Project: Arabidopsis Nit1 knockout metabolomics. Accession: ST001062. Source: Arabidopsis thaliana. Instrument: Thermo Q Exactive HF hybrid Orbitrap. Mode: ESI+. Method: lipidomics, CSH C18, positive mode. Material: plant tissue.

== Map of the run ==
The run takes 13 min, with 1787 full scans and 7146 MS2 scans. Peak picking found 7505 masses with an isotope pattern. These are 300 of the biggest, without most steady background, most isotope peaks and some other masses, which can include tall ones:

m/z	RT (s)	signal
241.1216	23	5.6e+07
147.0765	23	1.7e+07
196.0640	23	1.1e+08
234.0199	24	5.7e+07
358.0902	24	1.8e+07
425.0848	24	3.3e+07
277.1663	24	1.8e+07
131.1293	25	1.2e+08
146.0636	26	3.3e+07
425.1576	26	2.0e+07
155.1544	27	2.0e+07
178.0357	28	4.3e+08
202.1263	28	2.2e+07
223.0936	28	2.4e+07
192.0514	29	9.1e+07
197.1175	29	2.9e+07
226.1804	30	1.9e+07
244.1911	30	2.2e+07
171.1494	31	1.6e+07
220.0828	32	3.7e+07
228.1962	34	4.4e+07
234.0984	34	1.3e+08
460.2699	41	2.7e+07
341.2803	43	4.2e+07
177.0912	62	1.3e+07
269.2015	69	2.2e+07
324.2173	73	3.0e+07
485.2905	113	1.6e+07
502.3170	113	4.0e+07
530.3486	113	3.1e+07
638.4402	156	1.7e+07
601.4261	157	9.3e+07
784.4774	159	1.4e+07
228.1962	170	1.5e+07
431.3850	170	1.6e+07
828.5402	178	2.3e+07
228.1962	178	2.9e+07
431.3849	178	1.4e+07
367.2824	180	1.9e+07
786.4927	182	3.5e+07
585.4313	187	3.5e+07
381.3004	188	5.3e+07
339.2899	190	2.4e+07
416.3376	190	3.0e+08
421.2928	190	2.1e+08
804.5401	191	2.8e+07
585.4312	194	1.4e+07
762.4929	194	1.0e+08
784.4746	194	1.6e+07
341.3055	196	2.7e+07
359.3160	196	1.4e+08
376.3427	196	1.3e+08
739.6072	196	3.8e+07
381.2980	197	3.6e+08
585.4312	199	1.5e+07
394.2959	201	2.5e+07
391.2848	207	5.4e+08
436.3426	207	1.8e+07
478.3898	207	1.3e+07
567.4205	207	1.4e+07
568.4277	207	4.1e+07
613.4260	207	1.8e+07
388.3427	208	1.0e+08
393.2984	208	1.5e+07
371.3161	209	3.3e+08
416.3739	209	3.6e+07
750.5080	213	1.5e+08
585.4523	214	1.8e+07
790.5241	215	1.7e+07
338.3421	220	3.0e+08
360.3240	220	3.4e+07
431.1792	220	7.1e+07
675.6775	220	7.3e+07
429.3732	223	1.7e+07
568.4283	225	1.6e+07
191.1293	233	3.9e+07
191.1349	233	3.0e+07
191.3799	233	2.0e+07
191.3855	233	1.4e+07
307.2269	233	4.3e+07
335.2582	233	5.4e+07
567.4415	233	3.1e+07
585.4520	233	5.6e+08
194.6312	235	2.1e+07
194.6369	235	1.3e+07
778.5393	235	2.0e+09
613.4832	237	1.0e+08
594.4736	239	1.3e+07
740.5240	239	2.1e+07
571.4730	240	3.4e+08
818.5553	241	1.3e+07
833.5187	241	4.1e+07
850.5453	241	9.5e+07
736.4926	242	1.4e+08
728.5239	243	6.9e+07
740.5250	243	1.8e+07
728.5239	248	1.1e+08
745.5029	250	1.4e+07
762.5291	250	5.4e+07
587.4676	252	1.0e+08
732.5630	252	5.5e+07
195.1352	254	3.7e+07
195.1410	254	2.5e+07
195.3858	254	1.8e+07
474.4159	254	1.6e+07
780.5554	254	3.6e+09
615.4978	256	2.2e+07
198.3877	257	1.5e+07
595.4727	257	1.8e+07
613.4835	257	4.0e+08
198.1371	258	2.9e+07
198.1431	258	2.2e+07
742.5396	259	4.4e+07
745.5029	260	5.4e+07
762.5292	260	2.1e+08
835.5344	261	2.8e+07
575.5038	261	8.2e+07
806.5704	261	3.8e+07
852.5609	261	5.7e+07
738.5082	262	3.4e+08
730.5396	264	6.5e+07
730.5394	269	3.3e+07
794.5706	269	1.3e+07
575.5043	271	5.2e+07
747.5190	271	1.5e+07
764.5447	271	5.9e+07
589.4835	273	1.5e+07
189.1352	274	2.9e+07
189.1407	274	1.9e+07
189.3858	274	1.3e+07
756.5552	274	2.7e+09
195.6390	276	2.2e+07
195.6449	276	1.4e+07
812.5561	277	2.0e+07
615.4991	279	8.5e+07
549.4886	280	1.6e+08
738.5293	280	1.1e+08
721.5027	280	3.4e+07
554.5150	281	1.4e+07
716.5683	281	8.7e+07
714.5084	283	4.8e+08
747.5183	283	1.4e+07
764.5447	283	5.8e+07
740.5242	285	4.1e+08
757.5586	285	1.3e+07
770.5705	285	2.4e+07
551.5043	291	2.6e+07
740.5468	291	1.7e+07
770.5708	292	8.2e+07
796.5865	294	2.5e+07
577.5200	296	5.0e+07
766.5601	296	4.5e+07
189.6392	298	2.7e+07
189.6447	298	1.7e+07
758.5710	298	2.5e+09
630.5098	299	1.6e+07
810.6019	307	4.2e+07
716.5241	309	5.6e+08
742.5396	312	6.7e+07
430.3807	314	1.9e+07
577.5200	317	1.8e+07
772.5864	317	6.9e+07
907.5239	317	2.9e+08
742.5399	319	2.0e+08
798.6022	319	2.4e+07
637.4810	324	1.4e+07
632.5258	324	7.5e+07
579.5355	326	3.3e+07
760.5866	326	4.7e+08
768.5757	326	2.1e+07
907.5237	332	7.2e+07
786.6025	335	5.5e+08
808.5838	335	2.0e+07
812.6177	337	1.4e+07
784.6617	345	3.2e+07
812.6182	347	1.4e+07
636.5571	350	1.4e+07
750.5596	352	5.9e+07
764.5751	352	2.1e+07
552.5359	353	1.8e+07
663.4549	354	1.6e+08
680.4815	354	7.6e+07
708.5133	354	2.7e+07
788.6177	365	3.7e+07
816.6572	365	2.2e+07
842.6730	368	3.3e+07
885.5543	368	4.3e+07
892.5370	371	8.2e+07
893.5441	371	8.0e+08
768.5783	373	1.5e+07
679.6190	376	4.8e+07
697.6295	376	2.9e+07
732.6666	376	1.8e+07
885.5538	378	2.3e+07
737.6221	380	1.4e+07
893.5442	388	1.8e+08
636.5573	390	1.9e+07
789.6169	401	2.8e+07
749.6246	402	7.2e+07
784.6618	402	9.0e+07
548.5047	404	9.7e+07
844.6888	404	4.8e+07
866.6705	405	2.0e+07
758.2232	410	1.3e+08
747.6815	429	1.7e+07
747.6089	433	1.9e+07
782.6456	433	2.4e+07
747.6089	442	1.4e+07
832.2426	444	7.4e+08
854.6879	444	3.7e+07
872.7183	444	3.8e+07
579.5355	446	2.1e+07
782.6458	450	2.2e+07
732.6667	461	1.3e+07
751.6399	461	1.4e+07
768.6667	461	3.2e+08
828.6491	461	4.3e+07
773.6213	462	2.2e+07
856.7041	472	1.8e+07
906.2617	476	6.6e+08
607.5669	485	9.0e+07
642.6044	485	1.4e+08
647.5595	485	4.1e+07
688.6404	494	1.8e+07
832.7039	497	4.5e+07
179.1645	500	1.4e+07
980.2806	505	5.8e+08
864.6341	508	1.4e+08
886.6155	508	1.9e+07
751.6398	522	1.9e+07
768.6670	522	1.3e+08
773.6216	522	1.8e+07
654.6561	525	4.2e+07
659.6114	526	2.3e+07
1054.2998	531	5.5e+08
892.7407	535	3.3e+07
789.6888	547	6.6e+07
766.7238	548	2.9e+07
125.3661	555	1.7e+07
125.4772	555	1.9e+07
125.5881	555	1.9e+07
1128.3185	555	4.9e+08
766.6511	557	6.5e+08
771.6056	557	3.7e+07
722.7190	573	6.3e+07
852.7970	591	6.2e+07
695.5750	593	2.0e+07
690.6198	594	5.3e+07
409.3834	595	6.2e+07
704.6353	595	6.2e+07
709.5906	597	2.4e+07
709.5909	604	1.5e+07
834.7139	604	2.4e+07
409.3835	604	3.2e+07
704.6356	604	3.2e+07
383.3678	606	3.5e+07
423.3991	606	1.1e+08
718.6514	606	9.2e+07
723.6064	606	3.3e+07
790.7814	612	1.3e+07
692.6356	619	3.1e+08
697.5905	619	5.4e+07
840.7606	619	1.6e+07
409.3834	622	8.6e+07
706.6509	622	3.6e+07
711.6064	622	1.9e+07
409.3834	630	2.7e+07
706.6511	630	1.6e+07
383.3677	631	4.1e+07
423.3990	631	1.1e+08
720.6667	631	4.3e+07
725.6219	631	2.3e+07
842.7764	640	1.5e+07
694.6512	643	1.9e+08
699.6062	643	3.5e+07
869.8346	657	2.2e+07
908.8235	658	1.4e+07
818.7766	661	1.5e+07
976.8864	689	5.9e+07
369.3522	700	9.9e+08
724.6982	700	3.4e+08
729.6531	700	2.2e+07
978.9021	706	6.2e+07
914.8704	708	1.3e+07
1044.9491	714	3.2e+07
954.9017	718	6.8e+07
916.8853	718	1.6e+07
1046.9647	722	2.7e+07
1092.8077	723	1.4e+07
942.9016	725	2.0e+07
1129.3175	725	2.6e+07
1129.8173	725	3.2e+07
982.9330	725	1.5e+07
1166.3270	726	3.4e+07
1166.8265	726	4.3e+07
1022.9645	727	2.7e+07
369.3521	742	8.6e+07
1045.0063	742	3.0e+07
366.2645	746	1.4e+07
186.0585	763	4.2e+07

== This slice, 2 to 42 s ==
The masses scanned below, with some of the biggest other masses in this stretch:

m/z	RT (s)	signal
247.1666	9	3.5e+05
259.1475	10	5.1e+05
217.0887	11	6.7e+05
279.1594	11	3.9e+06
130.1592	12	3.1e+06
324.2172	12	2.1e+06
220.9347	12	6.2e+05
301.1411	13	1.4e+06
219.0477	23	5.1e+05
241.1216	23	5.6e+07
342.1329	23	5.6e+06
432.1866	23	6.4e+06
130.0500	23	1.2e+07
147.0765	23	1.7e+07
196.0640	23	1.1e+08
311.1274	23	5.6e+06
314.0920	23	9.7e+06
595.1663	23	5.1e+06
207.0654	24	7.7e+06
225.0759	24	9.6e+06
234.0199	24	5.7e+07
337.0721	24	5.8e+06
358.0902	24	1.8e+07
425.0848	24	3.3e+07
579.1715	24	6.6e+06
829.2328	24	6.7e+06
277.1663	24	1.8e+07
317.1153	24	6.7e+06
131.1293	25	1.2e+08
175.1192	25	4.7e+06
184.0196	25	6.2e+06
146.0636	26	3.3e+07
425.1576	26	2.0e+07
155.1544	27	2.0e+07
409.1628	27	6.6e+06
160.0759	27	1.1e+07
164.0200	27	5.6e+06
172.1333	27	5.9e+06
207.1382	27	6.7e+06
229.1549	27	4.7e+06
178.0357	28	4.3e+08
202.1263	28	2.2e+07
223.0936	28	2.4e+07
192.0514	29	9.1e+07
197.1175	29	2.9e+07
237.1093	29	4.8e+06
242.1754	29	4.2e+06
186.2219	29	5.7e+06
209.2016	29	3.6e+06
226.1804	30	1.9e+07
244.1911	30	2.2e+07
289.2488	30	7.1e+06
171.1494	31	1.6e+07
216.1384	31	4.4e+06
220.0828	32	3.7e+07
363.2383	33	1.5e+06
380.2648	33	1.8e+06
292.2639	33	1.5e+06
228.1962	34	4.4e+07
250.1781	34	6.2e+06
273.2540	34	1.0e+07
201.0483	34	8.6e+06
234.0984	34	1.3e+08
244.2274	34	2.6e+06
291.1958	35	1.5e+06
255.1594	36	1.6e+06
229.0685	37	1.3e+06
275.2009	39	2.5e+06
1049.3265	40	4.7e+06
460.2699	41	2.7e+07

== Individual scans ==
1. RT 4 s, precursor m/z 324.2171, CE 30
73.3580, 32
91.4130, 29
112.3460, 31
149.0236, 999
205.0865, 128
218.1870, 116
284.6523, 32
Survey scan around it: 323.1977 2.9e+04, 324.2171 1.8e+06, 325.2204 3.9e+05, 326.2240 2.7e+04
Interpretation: Composition C18H30NO4+; not identified further. Estimated probability 0.92. Likely class: Benzene and substituted derivatives.
Fragment ions: 149.0236 = C8H5O3+

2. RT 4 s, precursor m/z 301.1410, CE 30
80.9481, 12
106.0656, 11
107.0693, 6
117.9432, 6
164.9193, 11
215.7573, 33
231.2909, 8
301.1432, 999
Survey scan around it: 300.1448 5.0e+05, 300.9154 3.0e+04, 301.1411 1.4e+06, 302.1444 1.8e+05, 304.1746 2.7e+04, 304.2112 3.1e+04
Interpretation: Tentative composition C16H22NaO4+. Another ion of the same compound would help confirm this.

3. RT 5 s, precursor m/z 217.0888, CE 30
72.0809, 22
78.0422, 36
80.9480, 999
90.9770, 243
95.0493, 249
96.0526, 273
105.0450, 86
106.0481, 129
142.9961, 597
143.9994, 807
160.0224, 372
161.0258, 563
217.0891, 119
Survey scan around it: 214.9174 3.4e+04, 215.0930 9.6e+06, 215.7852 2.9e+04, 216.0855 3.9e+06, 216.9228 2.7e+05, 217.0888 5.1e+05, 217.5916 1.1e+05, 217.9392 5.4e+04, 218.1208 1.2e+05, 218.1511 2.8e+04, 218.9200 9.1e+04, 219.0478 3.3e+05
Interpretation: Mass differences fit C4H8 to 161.0258. Small ions: 95.0493 C6H7O+. No formula scored well. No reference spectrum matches.

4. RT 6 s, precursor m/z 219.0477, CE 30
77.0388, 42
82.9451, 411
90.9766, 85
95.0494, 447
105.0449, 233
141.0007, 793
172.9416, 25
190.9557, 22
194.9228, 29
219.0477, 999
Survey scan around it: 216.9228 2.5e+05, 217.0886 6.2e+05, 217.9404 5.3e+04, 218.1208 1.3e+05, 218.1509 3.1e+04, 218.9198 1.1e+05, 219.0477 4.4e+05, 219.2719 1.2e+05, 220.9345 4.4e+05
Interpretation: Likely Diphenylsulfone, O=S(=O)(c1ccccc1)c1ccccc1 (C12H10O2S, [M+H]+). Estimated probability 0.85. Likely class: Benzene and substituted derivatives. This scan alone may not settle the call.
Ranked candidates for C12H10O2S [M+H]+: Diphenylsulfone, O=S(=O)(c1ccccc1)c1ccccc1: 85%; other: 15%
Fragment ions: 77.0388 = C6H5+ phenyl; 95.0494 = C6H7O+; 141.0007 = C6H5O2S+ from *S(=O)(=O)c1ccccc1; 219.0477 = C12H11O2S+ precursor

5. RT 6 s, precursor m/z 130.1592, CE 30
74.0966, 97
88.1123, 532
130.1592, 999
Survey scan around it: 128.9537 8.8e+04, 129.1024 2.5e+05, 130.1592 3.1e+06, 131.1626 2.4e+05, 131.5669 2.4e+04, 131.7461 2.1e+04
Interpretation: Composition C8H20N+; not identified further. Estimated probability 1.00. Likely class: Organonitrogen compounds.
Fragment ions: 74.0966 = C4H12N+; 88.1123 = C5H14N+; 130.1592 = C8H20N+ precursor

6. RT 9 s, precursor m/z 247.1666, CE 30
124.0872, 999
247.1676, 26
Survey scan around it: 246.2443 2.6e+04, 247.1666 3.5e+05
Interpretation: Composition C12H19N6+; not identified further. Estimated probability 0.99.
Fragment ions: 124.0872 = C6H10N3+; 247.1676 = C12H19N6+ precursor

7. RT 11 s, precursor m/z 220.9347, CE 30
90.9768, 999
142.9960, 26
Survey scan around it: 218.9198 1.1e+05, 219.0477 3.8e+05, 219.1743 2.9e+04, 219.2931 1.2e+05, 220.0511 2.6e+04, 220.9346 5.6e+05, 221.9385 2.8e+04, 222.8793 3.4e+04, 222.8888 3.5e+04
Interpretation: Likely inorganic or metal-containing ion. Estimated probability 0.65.

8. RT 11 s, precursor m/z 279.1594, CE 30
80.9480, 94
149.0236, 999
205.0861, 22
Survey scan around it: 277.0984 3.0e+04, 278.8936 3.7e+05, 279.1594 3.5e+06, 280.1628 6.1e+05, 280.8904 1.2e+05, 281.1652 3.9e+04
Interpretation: [M+H]+ of C16H22O4; a weak lead is Dibutyl phthalate, CCCCOC(=O)c1ccccc1C(=O)OCCCC or something close to it. Estimated probability 0.52. Likely class: Benzene and substituted derivatives.
Ranked candidates for C16H22O4 [M+H]+: Dibutyl phthalate, CCCCOC(=O)c1ccccc1C(=O)OCCCC: 47%; Diisobutyl phthalate, CC(C)COC(=O)c1ccccc1C(=O)OCC(C)C: 6%; Octyl hydrogen phthalate, CCCCCCCCOC(=O)c1ccccc1C(=O)O: 4%; Butyl isobutyl phthalate, CCCCOC(=O)c1ccccc1C(=O)OCC(C)C: 3%; other: 40%
Fragment ions: 149.0236 = C8H5O3+

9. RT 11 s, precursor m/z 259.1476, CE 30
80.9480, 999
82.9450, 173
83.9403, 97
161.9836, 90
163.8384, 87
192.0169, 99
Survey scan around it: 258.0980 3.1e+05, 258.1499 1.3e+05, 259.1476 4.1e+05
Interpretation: Tentative composition C12H23N2O2S+. Another ion of the same compound would help confirm this.

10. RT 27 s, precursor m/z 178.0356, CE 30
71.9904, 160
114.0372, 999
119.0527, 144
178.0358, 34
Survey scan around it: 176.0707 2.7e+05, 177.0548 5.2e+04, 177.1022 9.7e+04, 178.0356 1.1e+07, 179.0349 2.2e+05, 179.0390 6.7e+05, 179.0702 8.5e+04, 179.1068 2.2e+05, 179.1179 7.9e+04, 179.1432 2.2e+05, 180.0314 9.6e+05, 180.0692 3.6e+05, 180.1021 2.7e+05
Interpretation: Composition C6H12NOS2+; not identified further. Estimated probability 1.00. Likely class: Sulfoxides. Possibly formed in the source.
Fragment ions: 71.9904 = C2H2NS+; 114.0372 = C5H8NS+; 119.0527 = C5H11OS+; 178.0358 = C6H12NOS2+ precursor

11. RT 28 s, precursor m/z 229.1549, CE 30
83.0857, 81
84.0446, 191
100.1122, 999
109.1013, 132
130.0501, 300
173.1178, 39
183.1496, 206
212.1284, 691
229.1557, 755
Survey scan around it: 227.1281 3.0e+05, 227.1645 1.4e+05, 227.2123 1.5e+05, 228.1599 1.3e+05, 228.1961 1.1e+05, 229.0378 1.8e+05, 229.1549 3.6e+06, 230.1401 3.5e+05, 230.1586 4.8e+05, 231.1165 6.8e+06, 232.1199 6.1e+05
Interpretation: C11H21N2O3+; most likely C11H20N2O3 as [M+H]+. No structure assigned. Estimated probability 0.99. Likely class: Carboxylic acids and derivatives.
Ranked candidates for C11H20N2O3 [M+H]+: 2-amino-5-(cyclohexylamino)-5-oxopentanoic acid, NC(CCC(=O)NC1CCCCC1)C(=O)O: 49%; other: 51%
Fragment ions: 83.0857 = C6H11+; 84.0446 = C4H6NO+; 100.1122 = C6H14N+; 109.1013 = C8H13+; 130.0501 = C5H8NO3+; 183.1496 = C10H19N2O+; 212.1284 = C11H18NO3+; 229.1557 = C11H21N2O3+ precursor

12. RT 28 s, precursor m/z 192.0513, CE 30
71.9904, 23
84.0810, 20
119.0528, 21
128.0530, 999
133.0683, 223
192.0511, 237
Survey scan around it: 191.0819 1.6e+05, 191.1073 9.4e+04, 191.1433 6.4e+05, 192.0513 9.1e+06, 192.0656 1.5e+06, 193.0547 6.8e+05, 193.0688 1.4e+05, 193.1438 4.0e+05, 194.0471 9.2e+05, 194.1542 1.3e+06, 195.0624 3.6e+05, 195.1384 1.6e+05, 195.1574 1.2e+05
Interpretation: Composition C7H14NOS2+; not identified further. Estimated probability 1.00. Likely class: Sulfoxides.
Fragment ions: 128.0530 = C6H10NS+; 133.0683 = C6H13OS+; 192.0511 = C7H14NOS2+ precursor

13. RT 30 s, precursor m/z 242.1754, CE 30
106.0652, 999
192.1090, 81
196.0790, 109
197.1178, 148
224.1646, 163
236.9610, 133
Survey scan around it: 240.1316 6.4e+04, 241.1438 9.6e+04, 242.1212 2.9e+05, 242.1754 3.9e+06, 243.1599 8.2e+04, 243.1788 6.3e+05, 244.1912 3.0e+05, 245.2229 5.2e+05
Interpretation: Tentative composition C13H24NO3+. Estimated probability 0.68.
Fragment ions: 106.0652 = C7H8N+; 197.1178 = C11H17O3+; 224.1646 = C13H22NO2+

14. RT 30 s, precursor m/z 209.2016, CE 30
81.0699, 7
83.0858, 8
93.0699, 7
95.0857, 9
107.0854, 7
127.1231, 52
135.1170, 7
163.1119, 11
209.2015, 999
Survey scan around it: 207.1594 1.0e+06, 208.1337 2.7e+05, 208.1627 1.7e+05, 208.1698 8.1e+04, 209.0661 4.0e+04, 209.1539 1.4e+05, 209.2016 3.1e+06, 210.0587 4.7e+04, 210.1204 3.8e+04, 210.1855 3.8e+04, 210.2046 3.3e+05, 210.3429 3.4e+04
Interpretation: Composition C13H25N2+; not identified further. Estimated probability 0.99.
Fragment ions: 81.0699 = C6H9+; 83.0858 = C6H11+; 93.0699 = C7H9+; 95.0857 = C7H11+; 107.0854 = C8H11+; 127.1231 = C7H15N2+; 135.1170 = C10H15+; 209.2015 = C13H25N2+ precursor

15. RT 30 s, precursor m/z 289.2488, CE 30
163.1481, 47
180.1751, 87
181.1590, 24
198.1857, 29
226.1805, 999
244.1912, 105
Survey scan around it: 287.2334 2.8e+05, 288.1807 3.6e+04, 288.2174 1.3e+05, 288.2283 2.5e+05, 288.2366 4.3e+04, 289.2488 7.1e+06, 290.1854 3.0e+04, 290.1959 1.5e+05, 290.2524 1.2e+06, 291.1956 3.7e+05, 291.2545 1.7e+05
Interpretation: Tentative composition C15H33N2O3+. Estimated probability 0.61.
Fragment ions: 163.1481 = C12H19+; 180.1751 = C12H22N+; 226.1805 = C13H24NO2+; 244.1912 = C13H26NO3+

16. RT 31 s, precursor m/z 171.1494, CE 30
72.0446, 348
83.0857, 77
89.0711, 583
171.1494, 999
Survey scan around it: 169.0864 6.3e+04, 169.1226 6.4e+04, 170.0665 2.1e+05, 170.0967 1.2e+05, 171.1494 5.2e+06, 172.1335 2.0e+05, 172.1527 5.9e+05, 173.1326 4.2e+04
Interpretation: C9H19N2O+; most likely C9H18N2O as [M+H]+. No structure assigned. Estimated probability 0.90.
Ranked candidates for C9H18N2O [M+H]+: 3-Cyclohexyl-1,1-dimethylurea, CN(C)C(=O)NC1CCCCC1: 28%; other: 72%
Fragment ions: 72.0446 = C3H6NO+; 83.0857 = C6H11+; 89.0711 = C3H9N2O+; 171.1494 = C9H19N2O+ precursor

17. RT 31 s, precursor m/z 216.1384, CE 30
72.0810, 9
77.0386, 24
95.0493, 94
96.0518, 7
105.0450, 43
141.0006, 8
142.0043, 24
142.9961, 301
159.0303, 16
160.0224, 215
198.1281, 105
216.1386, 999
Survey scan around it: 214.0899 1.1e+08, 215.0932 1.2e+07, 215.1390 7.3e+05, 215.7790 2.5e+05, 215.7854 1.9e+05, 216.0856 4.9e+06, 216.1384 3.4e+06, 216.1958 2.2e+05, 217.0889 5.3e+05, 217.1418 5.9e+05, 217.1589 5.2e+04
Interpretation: Mass differences fit H2O to 198.1281. Small ions: 95.0493 C6H7O+, 77.0386 C6H5+. No formula scored well. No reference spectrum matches. The spectrum may be mixed.

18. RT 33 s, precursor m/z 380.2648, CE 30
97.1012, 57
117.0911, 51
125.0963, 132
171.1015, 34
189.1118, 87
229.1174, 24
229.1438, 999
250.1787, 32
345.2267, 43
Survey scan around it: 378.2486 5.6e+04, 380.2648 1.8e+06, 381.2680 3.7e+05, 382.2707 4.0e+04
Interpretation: Formula candidates: C18H38NO7+ 0.56. Top candidate: [M+NH4]+ of C18H34O7. Under C18H38NO7+: fragment formulas: 345.2267 C18H33O6+, 189.1118 C9H17O4+, 125.0963 C8H13O+, 117.0911 C6H13O2+, 97.1012 C7H13+. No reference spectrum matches.

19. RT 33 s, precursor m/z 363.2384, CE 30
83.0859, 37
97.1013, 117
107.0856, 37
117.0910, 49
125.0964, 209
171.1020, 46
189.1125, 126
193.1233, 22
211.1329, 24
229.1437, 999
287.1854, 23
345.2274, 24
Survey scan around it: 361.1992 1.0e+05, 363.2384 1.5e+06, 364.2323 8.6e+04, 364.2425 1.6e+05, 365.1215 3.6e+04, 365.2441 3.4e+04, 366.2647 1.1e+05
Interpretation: Formula only (level 4): C18H34O7, [M+H]+.
Fragment ions: 97.1013 = C7H13+; 117.0910 = C6H13O2+; 125.0964 = C8H13O+; 171.1020 = C9H15O3+; 189.1125 = C9H17O4+; 229.1437 = C12H21O4+

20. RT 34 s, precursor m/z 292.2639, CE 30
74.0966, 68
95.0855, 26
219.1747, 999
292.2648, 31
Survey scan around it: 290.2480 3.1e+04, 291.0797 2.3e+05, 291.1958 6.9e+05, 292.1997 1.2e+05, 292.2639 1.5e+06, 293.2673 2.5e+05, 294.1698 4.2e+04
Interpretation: Composition C19H34NO+; not identified further. Estimated probability 1.00. Likely class: Benzene and substituted derivatives.
Fragment ions: 74.0966 = C4H12N+; 219.1747 = C15H23O+; 292.2648 = C19H34NO+ precursor

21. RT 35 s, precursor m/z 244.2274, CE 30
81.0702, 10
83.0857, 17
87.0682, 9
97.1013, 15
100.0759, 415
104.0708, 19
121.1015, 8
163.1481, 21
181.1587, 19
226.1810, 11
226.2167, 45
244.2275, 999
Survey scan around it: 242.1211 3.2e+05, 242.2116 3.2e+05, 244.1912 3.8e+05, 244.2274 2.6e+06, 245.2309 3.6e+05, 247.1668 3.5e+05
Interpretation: C14H30NO2+; most likely C14H29NO2 as [M+H]+. No structure assigned. Estimated probability 0.93.
Fragment ions: 83.0857 = C6H11+; 100.0759 = C5H10NO+; 104.0708 = C4H10NO2+; 163.1481 = C12H19+; 181.1587 = C12H21O+; 226.2167 = C14H28NO+; 244.2275 = C14H30NO2+ precursor

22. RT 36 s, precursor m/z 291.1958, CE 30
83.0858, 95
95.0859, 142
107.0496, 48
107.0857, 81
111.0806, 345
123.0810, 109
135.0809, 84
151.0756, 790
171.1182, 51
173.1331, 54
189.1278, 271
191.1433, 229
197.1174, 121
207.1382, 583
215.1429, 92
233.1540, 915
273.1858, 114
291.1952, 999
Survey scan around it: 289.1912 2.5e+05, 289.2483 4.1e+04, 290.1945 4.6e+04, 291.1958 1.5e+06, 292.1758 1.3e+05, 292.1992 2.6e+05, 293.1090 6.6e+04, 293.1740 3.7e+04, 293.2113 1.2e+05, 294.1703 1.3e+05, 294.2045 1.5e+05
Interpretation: Composition C18H27O3+; not identified further. Estimated probability 0.99.
Fragment ions: 83.0858 = C6H11+; 95.0859 = C7H11+; 107.0496 = C7H7O+; 107.0857 = C8H11+; 111.0806 = C7H11O+; 123.0810 = C8H11O+; 135.0809 = C9H11O+; 151.0756 = C9H11O2+; 173.1331 = C13H17+; 189.1278 = C13H17O+; 191.1433 = C13H19O+; 197.1174 = C11H17O3+; 207.1382 = C13H19O2+; 215.1429 = C15H19O+; 233.1540 = C15H21O2+; 273.1858 = C18H25O2+; 291.1952 = C18H27O3+ precursor

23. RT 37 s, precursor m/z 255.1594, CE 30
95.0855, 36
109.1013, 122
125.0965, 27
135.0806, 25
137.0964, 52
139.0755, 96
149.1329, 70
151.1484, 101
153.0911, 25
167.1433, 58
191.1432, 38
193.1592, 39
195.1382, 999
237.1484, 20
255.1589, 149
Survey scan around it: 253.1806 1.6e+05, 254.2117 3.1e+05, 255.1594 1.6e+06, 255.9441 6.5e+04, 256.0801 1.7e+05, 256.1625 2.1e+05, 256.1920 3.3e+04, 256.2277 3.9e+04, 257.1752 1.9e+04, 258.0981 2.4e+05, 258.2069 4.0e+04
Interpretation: C14H23O4+; most likely C14H22O4 as [M+H]+. No structure assigned. Estimated probability 0.91.
Fragment ions: 109.1013 = C8H13+; 137.0964 = C9H13O+; 139.0755 = C8H11O2+; 149.1329 = C11H17+; 151.1484 = C11H19+; 167.1433 = C11H19O+; 195.1382 = C12H19O2+; 255.1589 = C14H23O4+ precursor

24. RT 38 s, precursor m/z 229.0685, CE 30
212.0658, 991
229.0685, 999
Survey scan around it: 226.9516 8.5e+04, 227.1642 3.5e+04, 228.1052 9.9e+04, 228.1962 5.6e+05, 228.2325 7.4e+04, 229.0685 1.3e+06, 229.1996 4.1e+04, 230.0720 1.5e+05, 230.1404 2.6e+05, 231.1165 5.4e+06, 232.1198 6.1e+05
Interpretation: Composition C14H13OS+; not identified further. Estimated probability 0.95.
Ranked candidates for C14H12OS [M+H]+: 2,8-dimethyldibenzothiophene 5-oxide, Cc1ccc2c(c1)-c1cc(C)ccc1S2=O: 6%; 3,7-dimethyldibenzothiophene 5-oxide, Cc1ccc2c(c1)S(=O)c1cc(C)ccc1-2: 4%; other: 90%
Fragment ions: 212.0658 = C14H12S+•; 229.0685 = C14H13OS+ precursor

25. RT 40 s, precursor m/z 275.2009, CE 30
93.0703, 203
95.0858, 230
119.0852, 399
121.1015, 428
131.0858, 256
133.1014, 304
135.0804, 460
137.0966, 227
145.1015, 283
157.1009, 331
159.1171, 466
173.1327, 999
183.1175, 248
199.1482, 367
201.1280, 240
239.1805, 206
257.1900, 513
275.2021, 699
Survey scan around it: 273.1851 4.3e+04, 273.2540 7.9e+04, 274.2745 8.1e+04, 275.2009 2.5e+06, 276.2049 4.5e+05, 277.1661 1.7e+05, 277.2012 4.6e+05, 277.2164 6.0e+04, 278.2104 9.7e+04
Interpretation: Composition C18H27O2+; not identified further. Estimated probability 1.00. Likely class: Prenol lipids.
Fragment ions: 93.0703 = C7H9+; 95.0858 = C7H11+; 119.0852 = C9H11+; 131.0858 = C10H11+; 133.1014 = C10H13+; 135.0804 = C9H11O+; 137.0966 = C9H13O+; 145.1015 = C11H13+; 157.1009 = C12H13+; 159.1171 = C12H15+; 173.1327 = C13H17+; 199.1482 = C15H19+; 201.1280 = C14H17O+; 239.1805 = C18H23+; 257.1900 = C18H25O+; 275.2021 = C18H27O2+ precursor

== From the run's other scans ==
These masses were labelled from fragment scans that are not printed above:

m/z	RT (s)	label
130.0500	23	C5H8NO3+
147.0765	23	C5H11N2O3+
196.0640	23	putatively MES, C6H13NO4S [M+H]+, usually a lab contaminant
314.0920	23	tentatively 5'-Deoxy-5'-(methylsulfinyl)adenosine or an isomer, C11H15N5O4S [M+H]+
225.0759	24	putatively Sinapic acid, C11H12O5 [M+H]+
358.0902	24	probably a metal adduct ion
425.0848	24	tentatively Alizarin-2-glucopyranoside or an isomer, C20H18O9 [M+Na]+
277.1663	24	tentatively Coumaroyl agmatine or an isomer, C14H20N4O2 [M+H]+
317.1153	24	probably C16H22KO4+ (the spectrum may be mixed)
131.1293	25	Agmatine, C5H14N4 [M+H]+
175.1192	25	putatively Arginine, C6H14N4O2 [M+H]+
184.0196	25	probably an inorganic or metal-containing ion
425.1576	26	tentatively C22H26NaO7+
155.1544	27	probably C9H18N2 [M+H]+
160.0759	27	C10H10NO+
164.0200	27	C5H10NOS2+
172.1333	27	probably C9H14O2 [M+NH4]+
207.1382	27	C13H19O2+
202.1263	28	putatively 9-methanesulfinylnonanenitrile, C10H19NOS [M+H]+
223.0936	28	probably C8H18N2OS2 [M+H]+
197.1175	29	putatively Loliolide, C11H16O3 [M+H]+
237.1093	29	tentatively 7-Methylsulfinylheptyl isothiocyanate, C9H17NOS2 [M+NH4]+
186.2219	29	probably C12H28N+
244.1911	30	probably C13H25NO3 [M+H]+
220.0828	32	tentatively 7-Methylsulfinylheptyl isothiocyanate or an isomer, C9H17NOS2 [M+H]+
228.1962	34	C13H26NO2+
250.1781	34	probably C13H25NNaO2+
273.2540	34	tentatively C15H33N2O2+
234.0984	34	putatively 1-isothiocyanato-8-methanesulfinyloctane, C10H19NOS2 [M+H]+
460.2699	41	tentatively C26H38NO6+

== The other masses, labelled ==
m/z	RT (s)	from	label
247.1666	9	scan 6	C12H19N6+
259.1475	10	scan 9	tentatively C12H23N2O2S+
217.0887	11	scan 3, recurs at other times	no label (perhaps background, or a peak's tail)
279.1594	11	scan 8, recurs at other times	tentatively Dibutyl phthalate or an isomer, C16H22O4 [M+H]+, usually a lab contaminant (perhaps background, or a peak's tail)
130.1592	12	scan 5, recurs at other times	C8H20N+ (perhaps background, or a peak's tail)
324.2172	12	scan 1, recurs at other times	C18H30NO4+ (perhaps background, or a peak's tail)
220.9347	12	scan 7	probably an inorganic or metal-containing ion
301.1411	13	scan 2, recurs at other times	tentatively C16H22NaO4+ (perhaps background, or a peak's tail)
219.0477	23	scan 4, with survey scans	probably an isotope peak of 218.0459, and not the ion that its scan alone suggests
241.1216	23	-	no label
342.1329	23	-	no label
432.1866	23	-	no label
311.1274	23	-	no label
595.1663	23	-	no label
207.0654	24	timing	probably [M+H-H2O]+ of the molecule that gives 225.0759 (putatively Sinapic acid)
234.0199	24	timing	probably [M+K]+ of the molecule that gives 196.0640 (putatively MES), usually a lab contaminant
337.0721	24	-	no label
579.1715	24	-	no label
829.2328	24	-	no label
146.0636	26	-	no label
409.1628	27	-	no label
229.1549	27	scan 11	probably C11H20N2O3 [M+H]+
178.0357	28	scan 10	C6H12NOS2+
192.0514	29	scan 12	C7H14NOS2+
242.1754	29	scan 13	tentatively C13H24NO3+
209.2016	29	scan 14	C13H25N2+
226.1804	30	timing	probably [M+H-H2O]+ of the molecule that gives 244.1911 (C13H25NO3)
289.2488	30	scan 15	tentatively C15H33N2O3+
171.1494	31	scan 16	probably C9H18N2O [M+H]+
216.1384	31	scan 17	no label
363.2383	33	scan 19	probably C18H34O7 [M+H]+
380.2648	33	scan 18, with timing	probably [M+NH4]+ of the molecule that gives 363.2383 (C18H34O7)
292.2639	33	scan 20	C19H34NO+
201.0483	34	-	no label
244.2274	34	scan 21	probably C14H29NO2 [M+H]+
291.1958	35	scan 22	C18H27O3+
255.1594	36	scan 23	probably C14H22O4 [M+H]+
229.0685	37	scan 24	C14H13OS+
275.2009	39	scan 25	C18H27O2+
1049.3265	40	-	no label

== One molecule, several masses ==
- At 23 s, 2 masses probably come from one molecule, putatively MES (C6H13NO4S), usually a lab contaminant: 196.0640 [M+H]+ and 234.0199 [M+K]+.
- At 24 s, 2 masses probably come from one molecule, putatively Sinapic acid (C11H12O5): 225.0759 [M+H]+ and 207.0654 [M+H-H2O]+.
- At 30 s, 2 masses probably come from one molecule, C13H25NO3: 244.1911 [M+H]+ and 226.1804 [M+H-H2O]+.
- At 33 s, 2 masses probably come from one molecule, C18H34O7: 363.2383 [M+H]+ and 380.2648 [M+NH4]+.